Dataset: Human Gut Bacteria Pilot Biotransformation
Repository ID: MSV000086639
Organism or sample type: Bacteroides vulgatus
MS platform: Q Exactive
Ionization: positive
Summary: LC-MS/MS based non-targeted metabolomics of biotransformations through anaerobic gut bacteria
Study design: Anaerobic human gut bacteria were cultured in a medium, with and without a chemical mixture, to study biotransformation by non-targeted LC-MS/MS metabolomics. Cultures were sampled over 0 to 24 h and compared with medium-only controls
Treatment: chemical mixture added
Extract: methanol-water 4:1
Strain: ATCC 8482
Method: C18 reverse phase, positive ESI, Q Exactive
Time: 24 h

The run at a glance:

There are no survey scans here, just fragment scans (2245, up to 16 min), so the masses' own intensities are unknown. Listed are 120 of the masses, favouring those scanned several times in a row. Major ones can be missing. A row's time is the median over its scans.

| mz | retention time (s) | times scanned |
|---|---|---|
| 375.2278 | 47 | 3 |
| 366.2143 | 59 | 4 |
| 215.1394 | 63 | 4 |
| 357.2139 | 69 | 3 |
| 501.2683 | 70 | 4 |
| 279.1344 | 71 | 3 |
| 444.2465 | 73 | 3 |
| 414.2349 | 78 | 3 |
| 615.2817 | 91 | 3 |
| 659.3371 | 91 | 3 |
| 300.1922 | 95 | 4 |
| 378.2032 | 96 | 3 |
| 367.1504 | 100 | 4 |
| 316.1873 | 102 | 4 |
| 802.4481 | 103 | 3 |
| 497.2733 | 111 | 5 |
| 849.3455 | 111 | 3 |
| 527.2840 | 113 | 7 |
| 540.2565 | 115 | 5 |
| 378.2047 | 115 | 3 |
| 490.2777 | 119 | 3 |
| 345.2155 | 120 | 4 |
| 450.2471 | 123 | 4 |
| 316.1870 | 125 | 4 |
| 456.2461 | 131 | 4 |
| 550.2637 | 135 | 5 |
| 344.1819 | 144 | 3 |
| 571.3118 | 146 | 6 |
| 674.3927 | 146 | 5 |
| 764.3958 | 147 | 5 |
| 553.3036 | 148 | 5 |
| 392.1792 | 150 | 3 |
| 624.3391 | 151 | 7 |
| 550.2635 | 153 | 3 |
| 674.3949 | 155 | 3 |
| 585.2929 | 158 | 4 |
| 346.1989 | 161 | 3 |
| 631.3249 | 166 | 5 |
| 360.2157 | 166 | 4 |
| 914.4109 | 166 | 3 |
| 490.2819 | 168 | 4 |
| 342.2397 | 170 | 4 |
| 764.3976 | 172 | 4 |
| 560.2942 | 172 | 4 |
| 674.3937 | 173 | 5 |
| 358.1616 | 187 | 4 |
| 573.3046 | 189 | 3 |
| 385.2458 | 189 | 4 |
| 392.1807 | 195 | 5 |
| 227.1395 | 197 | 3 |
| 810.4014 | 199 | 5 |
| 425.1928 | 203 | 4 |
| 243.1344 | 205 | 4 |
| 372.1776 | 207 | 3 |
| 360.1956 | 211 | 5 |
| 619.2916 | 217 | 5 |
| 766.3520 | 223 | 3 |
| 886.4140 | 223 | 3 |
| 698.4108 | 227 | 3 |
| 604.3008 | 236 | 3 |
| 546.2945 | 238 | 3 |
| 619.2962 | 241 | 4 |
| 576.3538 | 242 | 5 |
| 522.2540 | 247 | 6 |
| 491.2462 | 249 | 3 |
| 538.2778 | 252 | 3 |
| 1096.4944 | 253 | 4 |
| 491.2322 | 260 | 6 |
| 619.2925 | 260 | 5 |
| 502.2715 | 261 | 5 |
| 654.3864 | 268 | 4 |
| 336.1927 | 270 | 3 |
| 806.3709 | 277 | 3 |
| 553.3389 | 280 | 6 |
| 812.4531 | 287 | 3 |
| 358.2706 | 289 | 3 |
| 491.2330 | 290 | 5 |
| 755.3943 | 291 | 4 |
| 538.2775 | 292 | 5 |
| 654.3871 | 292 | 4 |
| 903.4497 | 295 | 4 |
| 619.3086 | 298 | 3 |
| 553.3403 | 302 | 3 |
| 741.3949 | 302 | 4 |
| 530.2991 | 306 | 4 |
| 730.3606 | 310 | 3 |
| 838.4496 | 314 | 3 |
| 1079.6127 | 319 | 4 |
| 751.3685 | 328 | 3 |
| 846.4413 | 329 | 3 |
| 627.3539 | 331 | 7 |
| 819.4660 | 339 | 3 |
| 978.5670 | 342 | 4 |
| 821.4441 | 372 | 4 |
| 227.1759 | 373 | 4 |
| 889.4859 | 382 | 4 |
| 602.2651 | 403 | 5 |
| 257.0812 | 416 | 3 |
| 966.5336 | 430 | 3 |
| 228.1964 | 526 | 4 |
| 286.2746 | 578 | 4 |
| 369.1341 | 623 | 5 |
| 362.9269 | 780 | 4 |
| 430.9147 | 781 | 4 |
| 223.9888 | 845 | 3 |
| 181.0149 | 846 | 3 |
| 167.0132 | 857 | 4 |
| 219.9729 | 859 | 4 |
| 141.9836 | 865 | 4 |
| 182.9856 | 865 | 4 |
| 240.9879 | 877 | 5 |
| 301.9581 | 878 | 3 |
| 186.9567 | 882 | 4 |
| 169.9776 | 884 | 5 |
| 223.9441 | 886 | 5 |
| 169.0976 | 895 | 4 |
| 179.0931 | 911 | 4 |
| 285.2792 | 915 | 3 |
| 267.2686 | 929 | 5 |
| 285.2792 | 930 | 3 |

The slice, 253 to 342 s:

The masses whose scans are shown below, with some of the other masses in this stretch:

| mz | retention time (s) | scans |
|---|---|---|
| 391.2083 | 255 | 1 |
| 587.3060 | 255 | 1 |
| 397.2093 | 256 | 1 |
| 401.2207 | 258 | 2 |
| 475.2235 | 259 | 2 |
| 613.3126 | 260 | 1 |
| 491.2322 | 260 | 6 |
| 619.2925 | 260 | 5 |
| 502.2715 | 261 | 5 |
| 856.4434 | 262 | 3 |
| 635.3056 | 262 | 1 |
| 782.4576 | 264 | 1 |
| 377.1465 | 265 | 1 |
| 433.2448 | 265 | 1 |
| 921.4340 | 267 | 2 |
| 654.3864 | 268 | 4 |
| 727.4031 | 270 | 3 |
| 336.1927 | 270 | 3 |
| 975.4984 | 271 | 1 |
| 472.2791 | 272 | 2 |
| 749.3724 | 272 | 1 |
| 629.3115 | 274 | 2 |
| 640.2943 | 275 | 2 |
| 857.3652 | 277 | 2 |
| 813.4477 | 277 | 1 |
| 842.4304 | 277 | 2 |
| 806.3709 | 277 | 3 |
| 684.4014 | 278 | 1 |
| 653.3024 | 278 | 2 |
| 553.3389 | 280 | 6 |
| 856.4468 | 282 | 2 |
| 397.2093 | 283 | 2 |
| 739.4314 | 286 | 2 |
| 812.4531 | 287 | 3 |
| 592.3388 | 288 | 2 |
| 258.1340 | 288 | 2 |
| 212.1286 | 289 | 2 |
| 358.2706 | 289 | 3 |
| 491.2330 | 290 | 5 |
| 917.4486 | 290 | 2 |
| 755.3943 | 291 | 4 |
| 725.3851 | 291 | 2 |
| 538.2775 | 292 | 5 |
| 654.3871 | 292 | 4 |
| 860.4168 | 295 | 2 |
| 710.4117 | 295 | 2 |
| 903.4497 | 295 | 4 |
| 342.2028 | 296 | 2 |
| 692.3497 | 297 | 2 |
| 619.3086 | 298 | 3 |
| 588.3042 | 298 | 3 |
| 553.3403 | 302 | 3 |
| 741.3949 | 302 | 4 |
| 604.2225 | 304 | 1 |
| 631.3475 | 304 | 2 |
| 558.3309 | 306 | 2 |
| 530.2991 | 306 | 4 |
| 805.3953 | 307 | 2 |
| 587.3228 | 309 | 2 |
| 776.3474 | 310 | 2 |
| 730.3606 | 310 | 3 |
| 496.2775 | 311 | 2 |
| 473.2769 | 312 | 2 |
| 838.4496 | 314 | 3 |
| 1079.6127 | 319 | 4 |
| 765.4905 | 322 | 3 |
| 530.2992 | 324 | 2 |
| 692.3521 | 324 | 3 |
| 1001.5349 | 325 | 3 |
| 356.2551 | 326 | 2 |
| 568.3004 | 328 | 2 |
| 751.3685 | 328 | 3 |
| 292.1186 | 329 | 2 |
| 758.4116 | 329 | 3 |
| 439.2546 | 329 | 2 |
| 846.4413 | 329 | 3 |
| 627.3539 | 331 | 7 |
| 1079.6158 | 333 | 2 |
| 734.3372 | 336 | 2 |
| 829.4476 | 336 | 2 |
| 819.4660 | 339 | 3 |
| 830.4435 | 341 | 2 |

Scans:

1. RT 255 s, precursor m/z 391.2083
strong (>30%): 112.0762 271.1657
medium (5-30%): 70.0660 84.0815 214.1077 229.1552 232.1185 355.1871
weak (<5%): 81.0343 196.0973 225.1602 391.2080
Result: Likely formula C17H30N2O8 ([M+H]+, ion C17H31N2O8+). Estimated probability 0.94. Class: Carboxylic acids and derivatives.
Annotated peaks:
391.2080: C17H31N2O8+ precursor
355.1871: C17H27N2O6+ (2 H2O lost)
271.1657: C13H23N2O4+
232.1185: C10H18NO5+
229.1552: C11H21N2O3+
214.1077: C10H16NO4+
196.0973: C10H14NO3+
112.0762: C6H10NO+
84.0815: C5H10N+
81.0343: C5H5O+
70.0660: C4H8N+

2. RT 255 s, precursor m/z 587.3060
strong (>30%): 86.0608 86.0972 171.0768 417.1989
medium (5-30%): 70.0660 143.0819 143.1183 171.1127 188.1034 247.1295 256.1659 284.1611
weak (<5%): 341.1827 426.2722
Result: Likely formula C25H42N6O10 ([M+H]+, ion C25H43N6O10+). Estimated probability 0.95. Class: Carboxylic acids and derivatives.
Annotated peaks:
417.1989: C17H29N4O8+
284.1611: C13H22N3O4+
256.1659: C12H22N3O3+
247.1295: C10H19N2O5+
188.1034: C7H14N3O3+
171.1127: C8H15N2O2+
171.0768: C7H11N2O3+
143.1183: C7H15N2O+
143.0819: C6H11N2O2+
86.0972: C5H12N+
86.0608: C4H8NO+
70.0660: C4H8N+
Chance of each structure for C25H42N6O10 [M+H]+:
0.10 CCC(C)C(NC(=O)CNC(=O)C1CC(O)CN1C(=O)C(NC(=O)CN)C(C)CC)C(=O)NC(CC(=O)O)C(=O)O (in silico)
0.90 something else

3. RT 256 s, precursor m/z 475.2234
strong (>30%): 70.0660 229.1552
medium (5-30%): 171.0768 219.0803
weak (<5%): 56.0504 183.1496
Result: Composition C20H35N4O7S+; not identified further. Estimated probability 1.00.
Annotated peaks:
229.1552: C11H21N2O3+
171.0768: C7H11N2O3+
70.0660: C4H8N+
56.0504: C3H6N+

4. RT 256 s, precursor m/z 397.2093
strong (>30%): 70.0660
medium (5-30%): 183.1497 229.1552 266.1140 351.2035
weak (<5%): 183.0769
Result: Likely formula C18H28N4O6 ([M+H]+, ion C18H29N4O6+). Estimated probability 0.91. Class: Polypeptides.
Annotated peaks:
351.2035: C17H27N4O4+ (CH2O2 lost)
266.1140: C12H16N3O4+
229.1552: C11H21N2O3+
183.1497: C10H19N2O+
70.0660: C4H8N+
Chance of each structure for C18H28N4O6 [M+H]+:
0.11 CCC(C)C(NC(=O)C1CCCN1C(=O)CNC(=O)C1CCC(=O)N1)C(=O)O (in silico)
0.03 CC(C)CC(NC(=O)C1CCCN1C(=O)CNC(=O)C1CCC(=O)N1)C(=O)O (in silico)
0.86 something else

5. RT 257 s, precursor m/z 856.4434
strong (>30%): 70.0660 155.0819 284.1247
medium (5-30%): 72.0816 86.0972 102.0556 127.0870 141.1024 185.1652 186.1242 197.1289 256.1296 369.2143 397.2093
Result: Composition C37H62N9O14+; not identified further. Estimated probability 0.98. Class: Carboxylic acids and derivatives.
Annotated peaks:
284.1247: C12H18N3O5+
256.1296: C11H18N3O4+
197.1289: C10H17N2O2+
186.1242: C8H16N3O2+
185.1652: C10H21N2O+
155.0819: C7H11N2O2+
141.1024: C7H13N2O+
127.0870: C6H11N2O+
102.0556: C4H8NO2+
86.0972: C5H12N+
72.0816: C4H10N+
70.0660: C4H8N+

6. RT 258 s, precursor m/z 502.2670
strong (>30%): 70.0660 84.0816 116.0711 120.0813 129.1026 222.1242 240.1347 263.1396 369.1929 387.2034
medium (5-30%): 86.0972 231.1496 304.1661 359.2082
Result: Likely formula C25H35N5O6 ([M+H]+, ion C25H36N5O6+). Estimated probability 0.95.
Annotated peaks:
387.2034: C20H27N4O4+
369.1929: C20H25N4O3+
359.2082: C19H27N4O3+
304.1661: C16H22N3O3+
263.1396: C14H19N2O3+
240.1347: C11H18N3O3+
231.1496: C14H19N2O+
222.1242: C11H16N3O2+
129.1026: C6H13N2O+
120.0813: C8H10N+
116.0711: C5H10NO2+
86.0972: C5H12N+
84.0816: C5H10N+
70.0660: C4H8N+
Chance of each structure for C25H35N5O6 [M+H]+:
0.20 NCCCCC(NC(=O)C1CCC(=O)N1)C(=O)NC(Cc1ccccc1)C(=O)N1CCCC1C(=O)O (in silico)
0.80 something else

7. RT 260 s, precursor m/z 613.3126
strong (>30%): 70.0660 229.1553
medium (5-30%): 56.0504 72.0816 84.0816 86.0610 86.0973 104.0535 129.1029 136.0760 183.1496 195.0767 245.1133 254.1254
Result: Small ions: 136.0760 C8H10NO+, 129.1029 C6H13N2O+, 86.0973 C5H12N+, 84.0816 C5H10N+, 72.0816 C4H10N+. Commonly read as 86.0973 (leucine or isoleucine immonium), though other structures fit.

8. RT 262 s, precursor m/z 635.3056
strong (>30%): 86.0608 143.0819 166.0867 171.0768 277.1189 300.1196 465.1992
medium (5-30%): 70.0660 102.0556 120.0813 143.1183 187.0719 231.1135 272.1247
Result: Likely formula C29H42N6O10 ([M+H]+, ion C29H43N6O10+). Estimated probability 0.99. Class: Carboxylic acids and derivatives.
Annotated peaks:
465.1992: C21H29N4O8+
300.1196: C12H18N3O6+
277.1189: C14H17N2O4+
272.1247: C11H18N3O5+
231.1135: C13H15N2O2+
187.0719: C7H11N2O4+
171.0768: C7H11N2O3+
166.0867: C9H12NO2+
143.1183: C7H15N2O+
143.0819: C6H11N2O2+
120.0813: C8H10N+
102.0556: C4H8NO2+
86.0608: C4H8NO+
70.0660: C4H8N+
Chance of each structure for C29H42N6O10 [M+H]+:
0.13 CCC(C)C(NC(=O)CN)C(=O)N1CC(O)CC1C(=O)NCC(=O)NC(CCC(=O)O)C(=O)NC(Cc1ccccc1)C(=O)O (in silico)
0.06 CC(C)CC(NC(=O)CN)C(=O)N1CC(O)CC1C(=O)NCC(=O)NC(CCC(=O)O)C(=O)NC(Cc1ccccc1)C(=O)O (in silico)
0.81 something else

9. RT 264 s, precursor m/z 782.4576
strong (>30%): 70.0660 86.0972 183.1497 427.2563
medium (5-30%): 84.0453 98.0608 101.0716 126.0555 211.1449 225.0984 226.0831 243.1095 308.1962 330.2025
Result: Small ions: 126.0555 C6H8NO2+, 101.0716 C4H9N2O+, 98.0608 C5H8NO+, 86.0972 C5H12N+, 84.0453 C4H6NO+. Commonly read as 86.0972 (leucine or isoleucine immonium), 84.0453 (glutamate or glutamine fragment), though other structures fit.

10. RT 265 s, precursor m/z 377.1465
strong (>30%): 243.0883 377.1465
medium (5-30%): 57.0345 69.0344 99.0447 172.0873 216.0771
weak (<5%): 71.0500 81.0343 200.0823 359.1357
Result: Riboflavin, C17H20N4O6, [M+H]+, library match (level 2). SMILES Cc1cc2nc3c(O)nc(=O)nc-3n(CC(O)C(O)C(O)CO)c2cc1C. Compound class: Organoheterocyclic compounds > Pteridines and derivatives.
Annotated peaks:
377.1465: C17H21N4O6+ precursor
359.1357: C17H19N4O5+ (H2O lost)
243.0883: C12H11N4O2+ (*n1c2nc(=O)nc(O)c-2nc2cc(C)c(C)cc21)
216.0771: C11H10N3O2+
200.0823: C11H10N3O+
172.0873: C10H10N3+
99.0447: C5H7O2+
81.0343: C5H5O+
71.0500: C4H7O+
69.0344: C4H5O+
57.0345: C3H5O+

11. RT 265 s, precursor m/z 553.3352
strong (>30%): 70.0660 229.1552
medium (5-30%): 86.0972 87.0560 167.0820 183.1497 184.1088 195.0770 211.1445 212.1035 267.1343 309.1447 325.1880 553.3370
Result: Likely formula C26H44N6O7 ([M+H]+, ion C26H45N6O7+). Estimated probability 0.99.
Annotated peaks:
553.3370: C26H45N6O7+ precursor
325.1880: C15H25N4O4+
309.1447: C15H21N2O5+
267.1343: C13H19N2O4+
229.1552: C11H21N2O3+
212.1035: C9H14N3O3+
211.1445: C11H19N2O2+
195.0770: C9H11N2O3+
184.1088: C8H14N3O2+
183.1497: C10H19N2O+
167.0820: C8H11N2O2+
87.0560: C3H7N2O+
86.0972: C5H12N+
70.0660: C4H8N+

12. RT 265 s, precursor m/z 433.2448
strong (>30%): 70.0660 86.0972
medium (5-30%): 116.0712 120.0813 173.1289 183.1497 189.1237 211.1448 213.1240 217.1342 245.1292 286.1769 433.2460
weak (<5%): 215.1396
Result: Likely formula C22H32N4O5 ([M+H]+, ion C22H33N4O5+). Estimated probability 0.95.
Annotated peaks:
433.2460: C22H33N4O5+ precursor
286.1769: C13H24N3O4+
245.1292: C14H17N2O2+
217.1342: C13H17N2O+
213.1240: C10H17N2O3+
211.1448: C11H19N2O2+
189.1237: C8H17N2O3+
183.1497: C10H19N2O+
173.1289: C8H17N2O2+
120.0813: C8H10N+
116.0712: C5H10NO2+
86.0972: C5H12N+
70.0660: C4H8N+
Chance of each structure for C22H32N4O5 [M+H]+:
0.13 CCC(C)C(N)C(=O)N1CCCC1C(=O)NC(Cc1ccccc1)C(=O)NCC(=O)O (in silico)
0.07 CC(C)CC(N)C(=O)N1CCCC1C(=O)NC(Cc1ccccc1)C(=O)NCC(=O)O (in silico)
0.80 something else

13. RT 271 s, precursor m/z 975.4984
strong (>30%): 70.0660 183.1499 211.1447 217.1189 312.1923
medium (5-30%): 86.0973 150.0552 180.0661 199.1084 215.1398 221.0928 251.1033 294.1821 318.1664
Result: Small ions: 86.0973 C5H12N+, 70.0660 C4H8N+. Commonly read as 86.0973 (leucine or isoleucine immonium), 70.0660 (proline immonium), though other structures fit.

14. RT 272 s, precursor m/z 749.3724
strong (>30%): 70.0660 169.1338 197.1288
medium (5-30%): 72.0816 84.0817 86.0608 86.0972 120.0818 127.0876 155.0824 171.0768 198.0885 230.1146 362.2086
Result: Small ions: 171.0768 C7H11N2O3+, 169.1338 C9H17N2O+, 155.0824 C7H11N2O2+, 127.0876 C6H11N2O+, 120.0818 C8H10N+, 86.0972 C5H12N+, 86.0608 C4H8NO+, 84.0817 C5H10N+, 72.0816 C4H10N+. Commonly read as 86.0972 (leucine or isoleucine immonium), though other structures fit.

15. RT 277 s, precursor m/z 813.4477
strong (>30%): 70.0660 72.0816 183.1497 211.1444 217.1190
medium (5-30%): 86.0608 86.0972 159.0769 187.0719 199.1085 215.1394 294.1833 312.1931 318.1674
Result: Small ions: 159.0769 C6H11N2O3+, 86.0972 C5H12N+, 86.0608 C4H8NO+, 72.0816 C4H10N+. Commonly read as 86.0972 (leucine or isoleucine immonium), though other structures fit.

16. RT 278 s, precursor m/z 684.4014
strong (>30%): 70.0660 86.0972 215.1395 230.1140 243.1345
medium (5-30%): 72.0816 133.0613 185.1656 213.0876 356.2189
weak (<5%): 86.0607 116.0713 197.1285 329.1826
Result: Small ions: 86.0972 C5H12N+, 72.0816 C4H10N+. Commonly read as 86.0972 (leucine or isoleucine immonium), though other structures fit.

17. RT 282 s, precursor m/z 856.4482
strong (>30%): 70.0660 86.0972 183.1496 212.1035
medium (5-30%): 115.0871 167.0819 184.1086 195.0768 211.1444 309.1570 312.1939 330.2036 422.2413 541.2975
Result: Ion formula probably C37H62N9O14+. Estimated probability 0.89.
Annotated peaks:
212.1035: C9H14N3O3+
211.1444: C11H19N2O2+
195.0768: C9H11N2O3+
184.1086: C8H14N3O2+
183.1496: C10H19N2O+
167.0819: C8H11N2O2+
115.0871: C5H11N2O+
86.0972: C5H12N+
70.0660: C4H8N+

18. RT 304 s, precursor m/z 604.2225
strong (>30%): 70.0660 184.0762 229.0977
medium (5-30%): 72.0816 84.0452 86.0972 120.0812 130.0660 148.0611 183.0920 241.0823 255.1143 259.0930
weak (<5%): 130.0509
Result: Small ions: 148.0611 C5H10NO4+, 130.0660 C9H8N+, 120.0812 C8H10N+, 86.0972 C5H12N+, 84.0452 C4H6NO+, 72.0816 C4H10N+, 70.0660 C4H8N+. Commonly read as 70.0660 (proline immonium), though other structures fit.

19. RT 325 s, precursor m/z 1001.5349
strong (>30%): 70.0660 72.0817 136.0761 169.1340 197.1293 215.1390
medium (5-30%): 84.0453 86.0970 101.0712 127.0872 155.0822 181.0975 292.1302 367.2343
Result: Likely CC(C)CC(NC(=O)C(NC(=O)C1CCCN1C(=O)C(CCC(=O)O)NC(=O)C(CCC(N)=O)NC(=O)C(N)Cc1ccc(O)cc1)C(C)C)C(=O)NCC(=O)N1CCCC1C(=O)NC(C(=O)O)C(C)C or a close isomer (C47H72N10O14, [M+H]+). Estimated probability 0.72.
Annotated peaks:
292.1302: C14H18N3O4+
215.1390: C10H19N2O3+
197.1293: C10H17N2O2+
181.0975: C9H13N2O2+
169.1340: C9H17N2O+
155.0822: C7H11N2O2+
136.0761: C8H10NO+
127.0872: C6H11N2O+
101.0712: C4H9N2O+
86.0970: C5H12N+
84.0453: C4H6NO+
72.0817: C4H10N+
70.0660: C4H8N+

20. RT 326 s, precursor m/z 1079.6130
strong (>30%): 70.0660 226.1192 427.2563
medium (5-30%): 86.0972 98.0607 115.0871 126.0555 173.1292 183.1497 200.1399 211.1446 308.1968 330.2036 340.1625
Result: Ion formula probably C49H83N12O15+. Estimated probability 0.64.
Annotated peaks:
226.1192: C10H16N3O3+
211.1446: C11H19N2O2+
200.1399: C9H18N3O2+
183.1497: C10H19N2O+
173.1292: C8H17N2O2+
126.0555: C6H8NO2+
115.0871: C5H11N2O+
98.0607: C5H8NO+
86.0972: C5H12N+
70.0660: C4H8N+

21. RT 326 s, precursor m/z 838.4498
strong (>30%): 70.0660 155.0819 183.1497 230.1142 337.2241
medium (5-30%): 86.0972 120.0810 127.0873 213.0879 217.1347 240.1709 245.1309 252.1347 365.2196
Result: [M+H]+ of C41H59N9O10; a weak lead is CCC(C)C(NC(=O)C1CCCN1C(=O)CNC(=O)C1CCCN1C(=O)C(Cc1ccccc1)NC(=O)C1CCCN1)C(=O)N1CCCC1C(=O)NC(CC(N)=O)C(=O)O or something close to it. Estimated probability 0.51.
Annotated peaks:
252.1347: C12H18N3O3+
240.1709: C12H22N3O2+
230.1142: C9H16N3O4+
217.1347: C13H17N2O+
213.0879: C9H13N2O4+
183.1497: C10H19N2O+
155.0819: C7H11N2O2+
127.0873: C6H11N2O+
120.0810: C8H10N+
86.0972: C5H12N+
70.0660: C4H8N+
Chance of each structure for C41H59N9O10 [M+H]+:
0.42 CCC(C)C(NC(=O)C1CCCN1C(=O)CNC(=O)C1CCCN1C(=O)C(Cc1ccccc1)NC(=O)C1CCCN1)C(=O)N1CCCC1C(=O)NC(CC(N)=O)C(=O)O
0.03 CC(C)CC(NC(=O)C1CCCN1C(=O)CNC(=O)C1CCCN1C(=O)C(Cc1ccccc1)NC(=O)C1CCCN1)C(=O)N1CCCC1C(=O)NC(CC(N)=O)C(=O)O (in silico)
0.55 something else

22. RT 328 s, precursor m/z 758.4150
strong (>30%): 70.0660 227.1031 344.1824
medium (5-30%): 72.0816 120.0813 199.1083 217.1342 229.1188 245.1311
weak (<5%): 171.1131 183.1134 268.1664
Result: Small ions: 120.0813 C8H10N+, 72.0816 C4H10N+, 70.0660 C4H8N+. Commonly read as 70.0660 (proline immonium), though other structures fit.

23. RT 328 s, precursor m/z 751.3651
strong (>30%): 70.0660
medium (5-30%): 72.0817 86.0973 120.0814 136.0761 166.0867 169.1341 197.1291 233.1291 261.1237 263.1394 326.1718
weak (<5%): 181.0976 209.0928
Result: [M+H]+ of C38H50N6O10; a weak lead is CC(C)C(NC(=O)C1CCCN1C(=O)C(N)Cc1ccc(O)cc1)C(=O)NC(CCC(=O)O)C(=O)N1CCCC1C(=O)NC(Cc1ccccc1)C(=O)O or something close to it. Estimated probability 0.63. Class: Carboxylic acids and derivatives.
Annotated peaks:
326.1718: C15H24N3O5+
263.1394: C14H19N2O3+
261.1237: C14H17N2O3+
233.1291: C13H17N2O2+
197.1291: C10H17N2O2+
169.1341: C9H17N2O+
166.0867: C9H12NO2+
136.0761: C8H10NO+
120.0814: C8H10N+
86.0973: C5H12N+
72.0817: C4H10N+
70.0660: C4H8N+

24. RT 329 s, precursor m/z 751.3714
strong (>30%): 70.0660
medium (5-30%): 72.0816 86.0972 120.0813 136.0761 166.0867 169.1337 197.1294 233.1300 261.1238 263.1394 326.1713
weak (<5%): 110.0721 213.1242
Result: [M+H]+ of C38H50N6O10; a weak lead is CC(C)C(NC(=O)C1CCCN1C(=O)C(N)Cc1ccc(O)cc1)C(=O)NC(CCC(=O)O)C(=O)N1CCCC1C(=O)NC(Cc1ccccc1)C(=O)O or something close to it. Estimated probability 0.62. Class: Carboxylic acids and derivatives.
Annotated peaks:
326.1713: C15H24N3O5+
263.1394: C14H19N2O3+
261.1238: C14H17N2O3+
233.1300: C13H17N2O2+
197.1294: C10H17N2O2+
169.1337: C9H17N2O+
166.0867: C9H12NO2+
136.0761: C8H10NO+
120.0813: C8H10N+
86.0972: C5H12N+
72.0816: C4H10N+
70.0660: C4H8N+

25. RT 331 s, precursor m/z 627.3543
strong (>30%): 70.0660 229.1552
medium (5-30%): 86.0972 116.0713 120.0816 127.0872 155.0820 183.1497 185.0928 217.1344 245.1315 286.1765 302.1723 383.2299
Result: Likely Isoleucine, L-prolyl-phenylalanyl-prolylglycyl-prolyl-, CCC(C)C(NC(=O)C1CCCN1C(=O)CNC(=O)C1CCCN1C(=O)C(Cc1ccccc1)NC(=O)C1CCCN1)C(=O)O or a close isomer (C32H46N6O7, [M+H]+). Estimated probability 0.73. Class: Polypeptides.
Annotated peaks:
383.2299: C18H31N4O5+
302.1723: C13H24N3O5+
286.1765: C13H24N3O4+
229.1552: C11H21N2O3+
217.1344: C13H17N2O+
185.0928: C8H13N2O3+
183.1497: C10H19N2O+
155.0820: C7H11N2O2+
127.0872: C6H11N2O+
120.0816: C8H10N+
116.0713: C5H10NO2+
86.0972: C5H12N+
70.0660: C4H8N+

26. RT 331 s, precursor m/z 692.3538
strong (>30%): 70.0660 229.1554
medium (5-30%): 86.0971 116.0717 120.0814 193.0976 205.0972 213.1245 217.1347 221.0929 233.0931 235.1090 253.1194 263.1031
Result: Ion formula probably C33H50N5O11+. This scan alone may not settle the call. Estimated probability 0.70.
Annotated peaks:
263.1031: C13H15N2O4+
253.1194: C12H17N2O4+
235.1090: C12H15N2O3+
233.0931: C12H13N2O3+
229.1554: C11H21N2O3+
221.0929: C11H13N2O3+
217.1347: C13H17N2O+
213.1245: C10H17N2O3+
205.0972: C11H13N2O2+
193.0976: C10H13N2O2+
120.0814: C8H10N+
116.0717: C5H10NO2+
86.0971: C5H12N+
70.0660: C4H8N+

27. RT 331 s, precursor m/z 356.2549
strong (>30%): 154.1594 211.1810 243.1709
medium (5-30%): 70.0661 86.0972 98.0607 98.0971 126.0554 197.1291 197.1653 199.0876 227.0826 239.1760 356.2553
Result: Likely formula C18H33N3O4 ([M+H]+, ion C18H34N3O4+). Estimated probability 0.80. Class: Carboxylic acids and derivatives.
Annotated peaks:
356.2553: C18H34N3O4+ precursor
243.1709: C12H23N2O3+
239.1760: C13H23N2O2+
211.1810: C12H23N2O+
197.1653: C11H21N2O+
197.1291: C10H17N2O2+
154.1594: C10H20N+
126.0554: C6H8NO2+
98.0971: C6H12N+
98.0607: C5H8NO+
86.0972: C5H12N+
70.0661: C4H8N+

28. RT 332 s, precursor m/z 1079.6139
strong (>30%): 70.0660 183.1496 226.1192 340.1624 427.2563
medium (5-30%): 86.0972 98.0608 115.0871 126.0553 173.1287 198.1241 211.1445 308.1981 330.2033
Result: Ion formula probably C49H83N12O15+. Estimated probability 0.64.
Annotated peaks:
330.2033: C15H28N3O5+
308.1981: C16H26N3O3+
226.1192: C10H16N3O3+
211.1445: C11H19N2O2+
198.1241: C9H16N3O2+
183.1496: C10H19N2O+
173.1287: C8H17N2O2+
126.0553: C6H8NO2+
115.0871: C5H11N2O+
98.0608: C5H8NO+
86.0972: C5H12N+
70.0660: C4H8N+

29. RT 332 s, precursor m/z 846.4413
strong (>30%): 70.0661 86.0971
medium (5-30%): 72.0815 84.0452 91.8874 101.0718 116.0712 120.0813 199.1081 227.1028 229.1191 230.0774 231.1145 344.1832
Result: Ion formula probably C39H60N9O12+. This scan alone may not settle the call. Estimated probability 0.71.
Annotated peaks:
231.1145: C13H15N2O2+
230.0774: C8H12N3O5+
229.1191: C10H17N2O4+
227.1028: C10H15N2O4+
199.1081: C9H15N2O3+
120.0813: C8H10N+
116.0712: C5H10NO2+
101.0718: C4H9N2O+
86.0971: C5H12N+
84.0452: C4H6NO+
72.0815: C4H10N+
70.0661: C4H8N+

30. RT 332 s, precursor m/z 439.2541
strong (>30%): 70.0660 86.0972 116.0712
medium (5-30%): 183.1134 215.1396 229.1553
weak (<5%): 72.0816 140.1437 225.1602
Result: Likely formula C21H34N4O6 ([M+H]+, ion C21H35N4O6+). Estimated probability 0.77.
Annotated peaks:
229.1553: C11H21N2O3+
215.1396: C10H19N2O3+
183.1134: C9H15N2O2+
140.1437: C9H18N+
116.0712: C5H10NO2+
86.0972: C5H12N+
70.0660: C4H8N+
Chance of each structure for C21H34N4O6 [M+H]+:
0.06 CC(C)CC(NC(=O)C(NC(=O)C1CCC(=O)N1)C(C)C)C(=O)N1CCCC1C(=O)O (in silico)
0.05 CCC(C)C(NC(=O)C(NC(=O)C1CCC(=O)N1)C(C)C)C(=O)N1CCCC1C(=O)O (in silico)
0.89 something else

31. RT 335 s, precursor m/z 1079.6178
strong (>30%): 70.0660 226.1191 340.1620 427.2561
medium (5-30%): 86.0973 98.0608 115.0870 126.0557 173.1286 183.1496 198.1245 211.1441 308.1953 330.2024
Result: Ion formula probably C49H83N12O15+. Estimated probability 0.64.
Annotated peaks:
308.1953: C12H22N9O+
226.1191: C10H16N3O3+
211.1441: C11H19N2O2+
198.1245: C9H16N3O2+
183.1496: C10H19N2O+
173.1286: C8H17N2O2+
126.0557: C6H8NO2+
115.0870: C5H11N2O+
98.0608: C5H8NO+
86.0973: C5H12N+
70.0660: C4H8N+

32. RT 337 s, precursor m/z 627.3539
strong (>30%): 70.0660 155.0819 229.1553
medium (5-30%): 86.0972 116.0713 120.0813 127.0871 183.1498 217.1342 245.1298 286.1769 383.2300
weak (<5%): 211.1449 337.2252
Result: Likely Isoleucine, L-prolyl-phenylalanyl-prolylglycyl-prolyl-, CCC(C)C(NC(=O)C1CCCN1C(=O)CNC(=O)C1CCCN1C(=O)C(Cc1ccccc1)NC(=O)C1CCCN1)C(=O)O or a close isomer (C32H46N6O7, [M+H]+). Estimated probability 0.74. Class: Polypeptides.
Annotated peaks:
383.2300: C18H31N4O5+
337.2252: C17H29N4O3+
286.1769: C13H24N3O4+
245.1298: C14H17N2O2+
229.1553: C11H21N2O3+
217.1342: C13H17N2O+
211.1449: C11H19N2O2+
183.1498: C10H19N2O+
155.0819: C7H11N2O2+
127.0871: C6H11N2O+
120.0813: C8H10N+
116.0713: C5H10NO2+
86.0972: C5H12N+
70.0660: C4H8N+

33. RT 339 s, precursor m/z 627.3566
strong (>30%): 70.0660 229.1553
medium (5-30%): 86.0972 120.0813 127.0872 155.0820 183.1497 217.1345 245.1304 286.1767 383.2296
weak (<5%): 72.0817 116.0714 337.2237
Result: Small ions: 155.0820 C7H11N2O2+, 127.0872 C6H11N2O+, 120.0813 C8H10N+, 86.0972 C5H12N+.

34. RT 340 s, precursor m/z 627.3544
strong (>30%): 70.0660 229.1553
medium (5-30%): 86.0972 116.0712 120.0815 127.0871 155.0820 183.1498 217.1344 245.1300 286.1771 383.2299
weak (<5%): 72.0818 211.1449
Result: Likely Isoleucine, L-prolyl-phenylalanyl-prolylglycyl-prolyl-, CCC(C)C(NC(=O)C1CCCN1C(=O)CNC(=O)C1CCCN1C(=O)C(Cc1ccccc1)NC(=O)C1CCCN1)C(=O)O or a close isomer (C32H46N6O7, [M+H]+). Estimated probability 0.74. Class: Polypeptides.
Annotated peaks:
383.2299: C18H31N4O5+
286.1771: C13H24N3O4+
245.1300: C14H17N2O2+
229.1553: C11H21N2O3+
217.1344: C13H17N2O+
183.1498: C10H19N2O+
155.0820: C7H11N2O2+
127.0871: C6H11N2O+
120.0815: C8H10N+
116.0712: C5H10NO2+
86.0972: C5H12N+
72.0818: C4H10N+
70.0660: C4H8N+

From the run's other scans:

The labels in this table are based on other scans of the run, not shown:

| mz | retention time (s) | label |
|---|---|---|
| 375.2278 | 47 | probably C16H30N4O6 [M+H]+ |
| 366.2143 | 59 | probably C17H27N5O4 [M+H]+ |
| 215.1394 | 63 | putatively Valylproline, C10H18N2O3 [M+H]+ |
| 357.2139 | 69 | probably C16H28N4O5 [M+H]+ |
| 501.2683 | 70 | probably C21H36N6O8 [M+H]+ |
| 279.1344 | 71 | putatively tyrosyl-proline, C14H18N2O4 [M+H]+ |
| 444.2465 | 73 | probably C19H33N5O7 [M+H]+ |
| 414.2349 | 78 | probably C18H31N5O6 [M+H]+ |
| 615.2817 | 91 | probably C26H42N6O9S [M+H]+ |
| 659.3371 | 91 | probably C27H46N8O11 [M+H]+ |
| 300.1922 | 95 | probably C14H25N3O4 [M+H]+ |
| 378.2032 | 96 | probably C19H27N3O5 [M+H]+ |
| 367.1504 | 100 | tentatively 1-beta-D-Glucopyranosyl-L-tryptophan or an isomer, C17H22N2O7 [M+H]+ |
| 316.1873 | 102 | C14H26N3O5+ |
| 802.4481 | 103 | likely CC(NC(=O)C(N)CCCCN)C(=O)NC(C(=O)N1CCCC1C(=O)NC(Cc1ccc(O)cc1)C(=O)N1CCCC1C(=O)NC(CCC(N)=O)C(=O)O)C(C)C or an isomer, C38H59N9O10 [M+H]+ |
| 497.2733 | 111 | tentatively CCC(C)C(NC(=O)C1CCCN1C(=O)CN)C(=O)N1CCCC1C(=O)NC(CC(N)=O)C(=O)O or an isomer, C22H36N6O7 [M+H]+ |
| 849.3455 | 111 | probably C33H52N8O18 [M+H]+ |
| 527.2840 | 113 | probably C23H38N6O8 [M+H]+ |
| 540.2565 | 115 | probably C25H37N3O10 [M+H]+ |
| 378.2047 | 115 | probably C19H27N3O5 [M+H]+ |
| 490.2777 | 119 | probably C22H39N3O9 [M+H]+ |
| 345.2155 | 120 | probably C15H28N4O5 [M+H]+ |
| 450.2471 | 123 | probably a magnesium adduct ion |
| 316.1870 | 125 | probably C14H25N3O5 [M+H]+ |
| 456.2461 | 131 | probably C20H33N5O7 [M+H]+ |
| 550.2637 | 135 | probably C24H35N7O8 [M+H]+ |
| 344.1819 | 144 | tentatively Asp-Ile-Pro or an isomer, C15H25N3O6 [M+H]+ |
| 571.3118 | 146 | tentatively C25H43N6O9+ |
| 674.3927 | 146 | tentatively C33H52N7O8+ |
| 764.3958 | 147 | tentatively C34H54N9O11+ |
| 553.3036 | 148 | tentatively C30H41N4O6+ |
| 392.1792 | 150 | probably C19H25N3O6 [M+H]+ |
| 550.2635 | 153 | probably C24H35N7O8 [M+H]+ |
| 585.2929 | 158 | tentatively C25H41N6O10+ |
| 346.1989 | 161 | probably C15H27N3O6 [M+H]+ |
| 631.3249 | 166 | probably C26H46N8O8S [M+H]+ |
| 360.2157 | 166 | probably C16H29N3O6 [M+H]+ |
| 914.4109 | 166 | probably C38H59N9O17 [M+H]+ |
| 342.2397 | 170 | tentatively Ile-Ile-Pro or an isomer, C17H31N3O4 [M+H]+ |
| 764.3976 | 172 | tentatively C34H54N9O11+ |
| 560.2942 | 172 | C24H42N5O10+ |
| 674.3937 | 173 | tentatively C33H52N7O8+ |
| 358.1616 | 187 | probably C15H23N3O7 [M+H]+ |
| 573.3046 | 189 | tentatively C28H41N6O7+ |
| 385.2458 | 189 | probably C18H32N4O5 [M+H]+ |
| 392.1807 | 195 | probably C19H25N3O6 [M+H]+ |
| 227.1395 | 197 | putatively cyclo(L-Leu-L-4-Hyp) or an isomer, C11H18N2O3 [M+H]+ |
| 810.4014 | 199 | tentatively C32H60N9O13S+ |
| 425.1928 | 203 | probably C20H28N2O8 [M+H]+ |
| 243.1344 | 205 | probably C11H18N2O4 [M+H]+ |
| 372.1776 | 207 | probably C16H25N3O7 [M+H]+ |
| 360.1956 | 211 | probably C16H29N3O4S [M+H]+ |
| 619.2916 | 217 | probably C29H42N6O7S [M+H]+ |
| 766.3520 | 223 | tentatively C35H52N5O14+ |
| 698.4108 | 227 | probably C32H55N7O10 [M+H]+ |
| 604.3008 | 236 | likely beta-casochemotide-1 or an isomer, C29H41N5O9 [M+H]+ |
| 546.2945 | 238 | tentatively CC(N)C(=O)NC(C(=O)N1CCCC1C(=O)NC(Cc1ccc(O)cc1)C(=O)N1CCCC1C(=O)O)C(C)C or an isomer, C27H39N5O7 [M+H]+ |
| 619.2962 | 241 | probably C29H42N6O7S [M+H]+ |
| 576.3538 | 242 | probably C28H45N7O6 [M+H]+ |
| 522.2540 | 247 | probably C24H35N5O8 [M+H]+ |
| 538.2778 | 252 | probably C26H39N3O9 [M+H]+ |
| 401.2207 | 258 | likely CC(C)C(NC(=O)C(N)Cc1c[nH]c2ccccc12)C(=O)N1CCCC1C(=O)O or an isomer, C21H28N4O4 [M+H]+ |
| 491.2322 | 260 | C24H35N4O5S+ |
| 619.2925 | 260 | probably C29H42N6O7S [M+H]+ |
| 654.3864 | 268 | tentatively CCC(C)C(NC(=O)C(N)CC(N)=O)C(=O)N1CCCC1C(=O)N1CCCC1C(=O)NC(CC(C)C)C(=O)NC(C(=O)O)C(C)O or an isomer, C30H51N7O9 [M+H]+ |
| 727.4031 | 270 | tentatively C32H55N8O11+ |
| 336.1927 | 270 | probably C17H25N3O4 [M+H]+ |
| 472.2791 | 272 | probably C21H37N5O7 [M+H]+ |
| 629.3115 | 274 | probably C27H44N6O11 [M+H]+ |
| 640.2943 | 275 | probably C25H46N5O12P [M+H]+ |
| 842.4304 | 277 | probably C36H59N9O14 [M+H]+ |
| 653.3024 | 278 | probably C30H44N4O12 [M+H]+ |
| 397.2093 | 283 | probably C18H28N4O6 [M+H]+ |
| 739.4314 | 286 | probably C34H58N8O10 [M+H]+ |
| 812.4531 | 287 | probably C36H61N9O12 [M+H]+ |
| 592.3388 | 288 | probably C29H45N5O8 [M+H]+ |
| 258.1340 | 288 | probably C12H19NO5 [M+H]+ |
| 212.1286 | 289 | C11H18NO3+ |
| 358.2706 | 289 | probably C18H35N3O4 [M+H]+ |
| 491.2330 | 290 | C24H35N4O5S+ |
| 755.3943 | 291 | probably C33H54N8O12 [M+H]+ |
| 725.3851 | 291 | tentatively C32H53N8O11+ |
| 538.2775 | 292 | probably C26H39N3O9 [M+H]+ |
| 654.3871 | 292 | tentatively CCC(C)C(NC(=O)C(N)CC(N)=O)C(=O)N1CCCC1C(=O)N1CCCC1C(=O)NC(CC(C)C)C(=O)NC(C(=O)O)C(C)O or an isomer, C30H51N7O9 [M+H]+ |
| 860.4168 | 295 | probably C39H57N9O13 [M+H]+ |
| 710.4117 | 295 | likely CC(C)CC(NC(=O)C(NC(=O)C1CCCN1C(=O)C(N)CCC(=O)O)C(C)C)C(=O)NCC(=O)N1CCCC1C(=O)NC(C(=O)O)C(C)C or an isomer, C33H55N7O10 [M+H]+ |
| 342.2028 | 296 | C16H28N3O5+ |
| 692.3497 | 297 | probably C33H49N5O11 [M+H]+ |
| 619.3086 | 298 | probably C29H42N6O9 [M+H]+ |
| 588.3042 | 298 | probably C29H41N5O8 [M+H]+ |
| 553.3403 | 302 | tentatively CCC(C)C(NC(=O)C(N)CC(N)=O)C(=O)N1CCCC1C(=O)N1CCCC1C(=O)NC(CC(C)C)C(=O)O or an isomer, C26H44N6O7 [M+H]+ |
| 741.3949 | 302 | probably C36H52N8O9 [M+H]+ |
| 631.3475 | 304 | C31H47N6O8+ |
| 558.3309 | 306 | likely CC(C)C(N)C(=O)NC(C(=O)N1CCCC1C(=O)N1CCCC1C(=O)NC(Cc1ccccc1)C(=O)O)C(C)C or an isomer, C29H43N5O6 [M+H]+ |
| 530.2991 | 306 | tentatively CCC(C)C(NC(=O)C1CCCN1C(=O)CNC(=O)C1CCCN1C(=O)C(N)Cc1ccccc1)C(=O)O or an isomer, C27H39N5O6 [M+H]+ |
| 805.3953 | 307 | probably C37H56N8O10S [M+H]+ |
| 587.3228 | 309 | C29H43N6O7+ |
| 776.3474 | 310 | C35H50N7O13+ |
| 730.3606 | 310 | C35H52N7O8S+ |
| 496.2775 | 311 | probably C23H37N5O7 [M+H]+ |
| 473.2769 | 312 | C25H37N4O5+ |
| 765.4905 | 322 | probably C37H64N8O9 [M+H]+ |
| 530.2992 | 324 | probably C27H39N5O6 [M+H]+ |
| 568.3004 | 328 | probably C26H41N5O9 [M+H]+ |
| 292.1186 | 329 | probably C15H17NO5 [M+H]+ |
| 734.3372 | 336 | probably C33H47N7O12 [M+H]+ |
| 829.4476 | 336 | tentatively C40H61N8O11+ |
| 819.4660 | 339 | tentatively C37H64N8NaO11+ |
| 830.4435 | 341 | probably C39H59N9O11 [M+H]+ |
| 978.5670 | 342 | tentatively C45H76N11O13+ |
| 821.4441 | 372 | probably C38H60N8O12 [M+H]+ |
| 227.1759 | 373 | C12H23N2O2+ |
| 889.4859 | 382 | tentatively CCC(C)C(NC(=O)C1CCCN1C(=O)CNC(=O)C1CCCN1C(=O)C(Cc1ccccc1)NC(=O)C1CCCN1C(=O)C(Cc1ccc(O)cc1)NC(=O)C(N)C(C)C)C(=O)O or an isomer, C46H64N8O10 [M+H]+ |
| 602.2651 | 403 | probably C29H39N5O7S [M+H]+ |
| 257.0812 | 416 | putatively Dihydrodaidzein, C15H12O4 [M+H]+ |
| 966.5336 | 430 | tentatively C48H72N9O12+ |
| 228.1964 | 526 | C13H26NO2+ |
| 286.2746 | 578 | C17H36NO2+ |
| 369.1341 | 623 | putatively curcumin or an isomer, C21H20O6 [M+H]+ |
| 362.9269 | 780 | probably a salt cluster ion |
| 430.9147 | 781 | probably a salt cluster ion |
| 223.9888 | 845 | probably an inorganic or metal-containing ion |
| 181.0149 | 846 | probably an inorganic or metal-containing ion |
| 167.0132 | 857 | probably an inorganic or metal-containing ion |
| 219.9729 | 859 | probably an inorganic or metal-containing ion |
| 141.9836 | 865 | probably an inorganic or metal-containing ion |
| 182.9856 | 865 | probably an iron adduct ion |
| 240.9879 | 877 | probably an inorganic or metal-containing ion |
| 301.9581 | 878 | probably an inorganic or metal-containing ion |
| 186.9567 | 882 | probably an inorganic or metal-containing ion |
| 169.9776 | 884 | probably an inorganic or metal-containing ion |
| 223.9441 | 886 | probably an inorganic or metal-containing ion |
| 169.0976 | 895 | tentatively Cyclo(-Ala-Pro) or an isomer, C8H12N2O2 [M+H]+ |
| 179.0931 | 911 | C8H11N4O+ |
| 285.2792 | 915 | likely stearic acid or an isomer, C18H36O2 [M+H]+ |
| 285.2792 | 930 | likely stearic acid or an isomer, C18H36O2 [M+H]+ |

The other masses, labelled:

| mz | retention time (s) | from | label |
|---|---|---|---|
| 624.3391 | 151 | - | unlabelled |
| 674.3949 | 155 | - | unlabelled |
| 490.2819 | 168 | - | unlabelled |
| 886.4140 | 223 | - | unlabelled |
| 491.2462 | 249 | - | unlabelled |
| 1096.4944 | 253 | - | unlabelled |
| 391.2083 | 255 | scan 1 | probably C17H30N2O8 [M+H]+ |
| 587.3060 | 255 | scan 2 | probably C25H42N6O10 [M+H]+ |
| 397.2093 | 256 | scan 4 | probably C18H28N4O6 [M+H]+ |
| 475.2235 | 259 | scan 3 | C20H35N4O7S+ |
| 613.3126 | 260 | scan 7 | unlabelled |
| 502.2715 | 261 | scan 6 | probably C25H35N5O6 [M+H]+ |
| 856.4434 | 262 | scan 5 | C37H62N9O14+ |
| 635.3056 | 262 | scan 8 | probably C29H42N6O10 [M+H]+ |
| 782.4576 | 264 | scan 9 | unlabelled |
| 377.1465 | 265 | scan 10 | putatively Riboflavin, C17H20N4O6 [M+H]+ |
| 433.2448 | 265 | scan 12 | probably C22H32N4O5 [M+H]+ |
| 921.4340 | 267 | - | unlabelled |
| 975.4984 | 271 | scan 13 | unlabelled |
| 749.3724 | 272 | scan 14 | unlabelled |
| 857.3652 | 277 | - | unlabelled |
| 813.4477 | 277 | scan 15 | unlabelled |
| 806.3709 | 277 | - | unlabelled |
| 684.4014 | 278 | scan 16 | unlabelled |
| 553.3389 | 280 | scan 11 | probably C26H44N6O7 [M+H]+ |
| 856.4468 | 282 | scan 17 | tentatively C37H62N9O14+ |
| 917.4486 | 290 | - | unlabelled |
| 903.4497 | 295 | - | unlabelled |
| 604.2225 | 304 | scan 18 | unlabelled |
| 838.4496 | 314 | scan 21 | tentatively CCC(C)C(NC(=O)C1CCCN1C(=O)CNC(=O)C1CCCN1C(=O)C(Cc1ccccc1)NC(=O)C1CCCN1)C(=O)N1CCCC1C(=O)NC(CC(N)=O)C(=O)O or an isomer, C41H59N9O10 [M+H]+ |
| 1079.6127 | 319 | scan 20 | tentatively C49H83N12O15+ |
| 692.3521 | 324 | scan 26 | tentatively C33H50N5O11+ |
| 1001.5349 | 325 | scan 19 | likely CC(C)CC(NC(=O)C(NC(=O)C1CCCN1C(=O)C(CCC(=O)O)NC(=O)C(CCC(N)=O)NC(=O)C(N)Cc1ccc(O)cc1)C(C)C)C(=O)NCC(=O)N1CCCC1C(=O)NC(C(=O)O)C(C)C or an isomer, C47H72N10O14 [M+H]+ |
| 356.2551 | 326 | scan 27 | probably C18H33N3O4 [M+H]+ |
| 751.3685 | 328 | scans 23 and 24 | tentatively CC(C)C(NC(=O)C1CCCN1C(=O)C(N)Cc1ccc(O)cc1)C(=O)NC(CCC(=O)O)C(=O)N1CCCC1C(=O)NC(Cc1ccccc1)C(=O)O or an isomer, C38H50N6O10 [M+H]+ |
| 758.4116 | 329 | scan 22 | unlabelled |
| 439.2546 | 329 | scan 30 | probably C21H34N4O6 [M+H]+ |
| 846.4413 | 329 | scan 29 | tentatively C39H60N9O12+ |
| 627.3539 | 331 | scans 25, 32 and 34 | likely Isoleucine, L-prolyl-phenylalanyl-prolylglycyl-prolyl- or an isomer, C32H46N6O7 [M+H]+ |
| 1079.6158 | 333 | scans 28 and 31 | tentatively C49H83N12O15+ |
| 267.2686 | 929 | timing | probably [M+H-H2O]+ of the molecule that gives 285.2792 (likely stearic acid or an isomer) |

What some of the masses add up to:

- At 930 s, 2 masses probably come from one molecule, likely stearic acid or an isomer (C18H36O2): 285.2792 [M+H]+ and 267.2686 [M+H-H2O]+.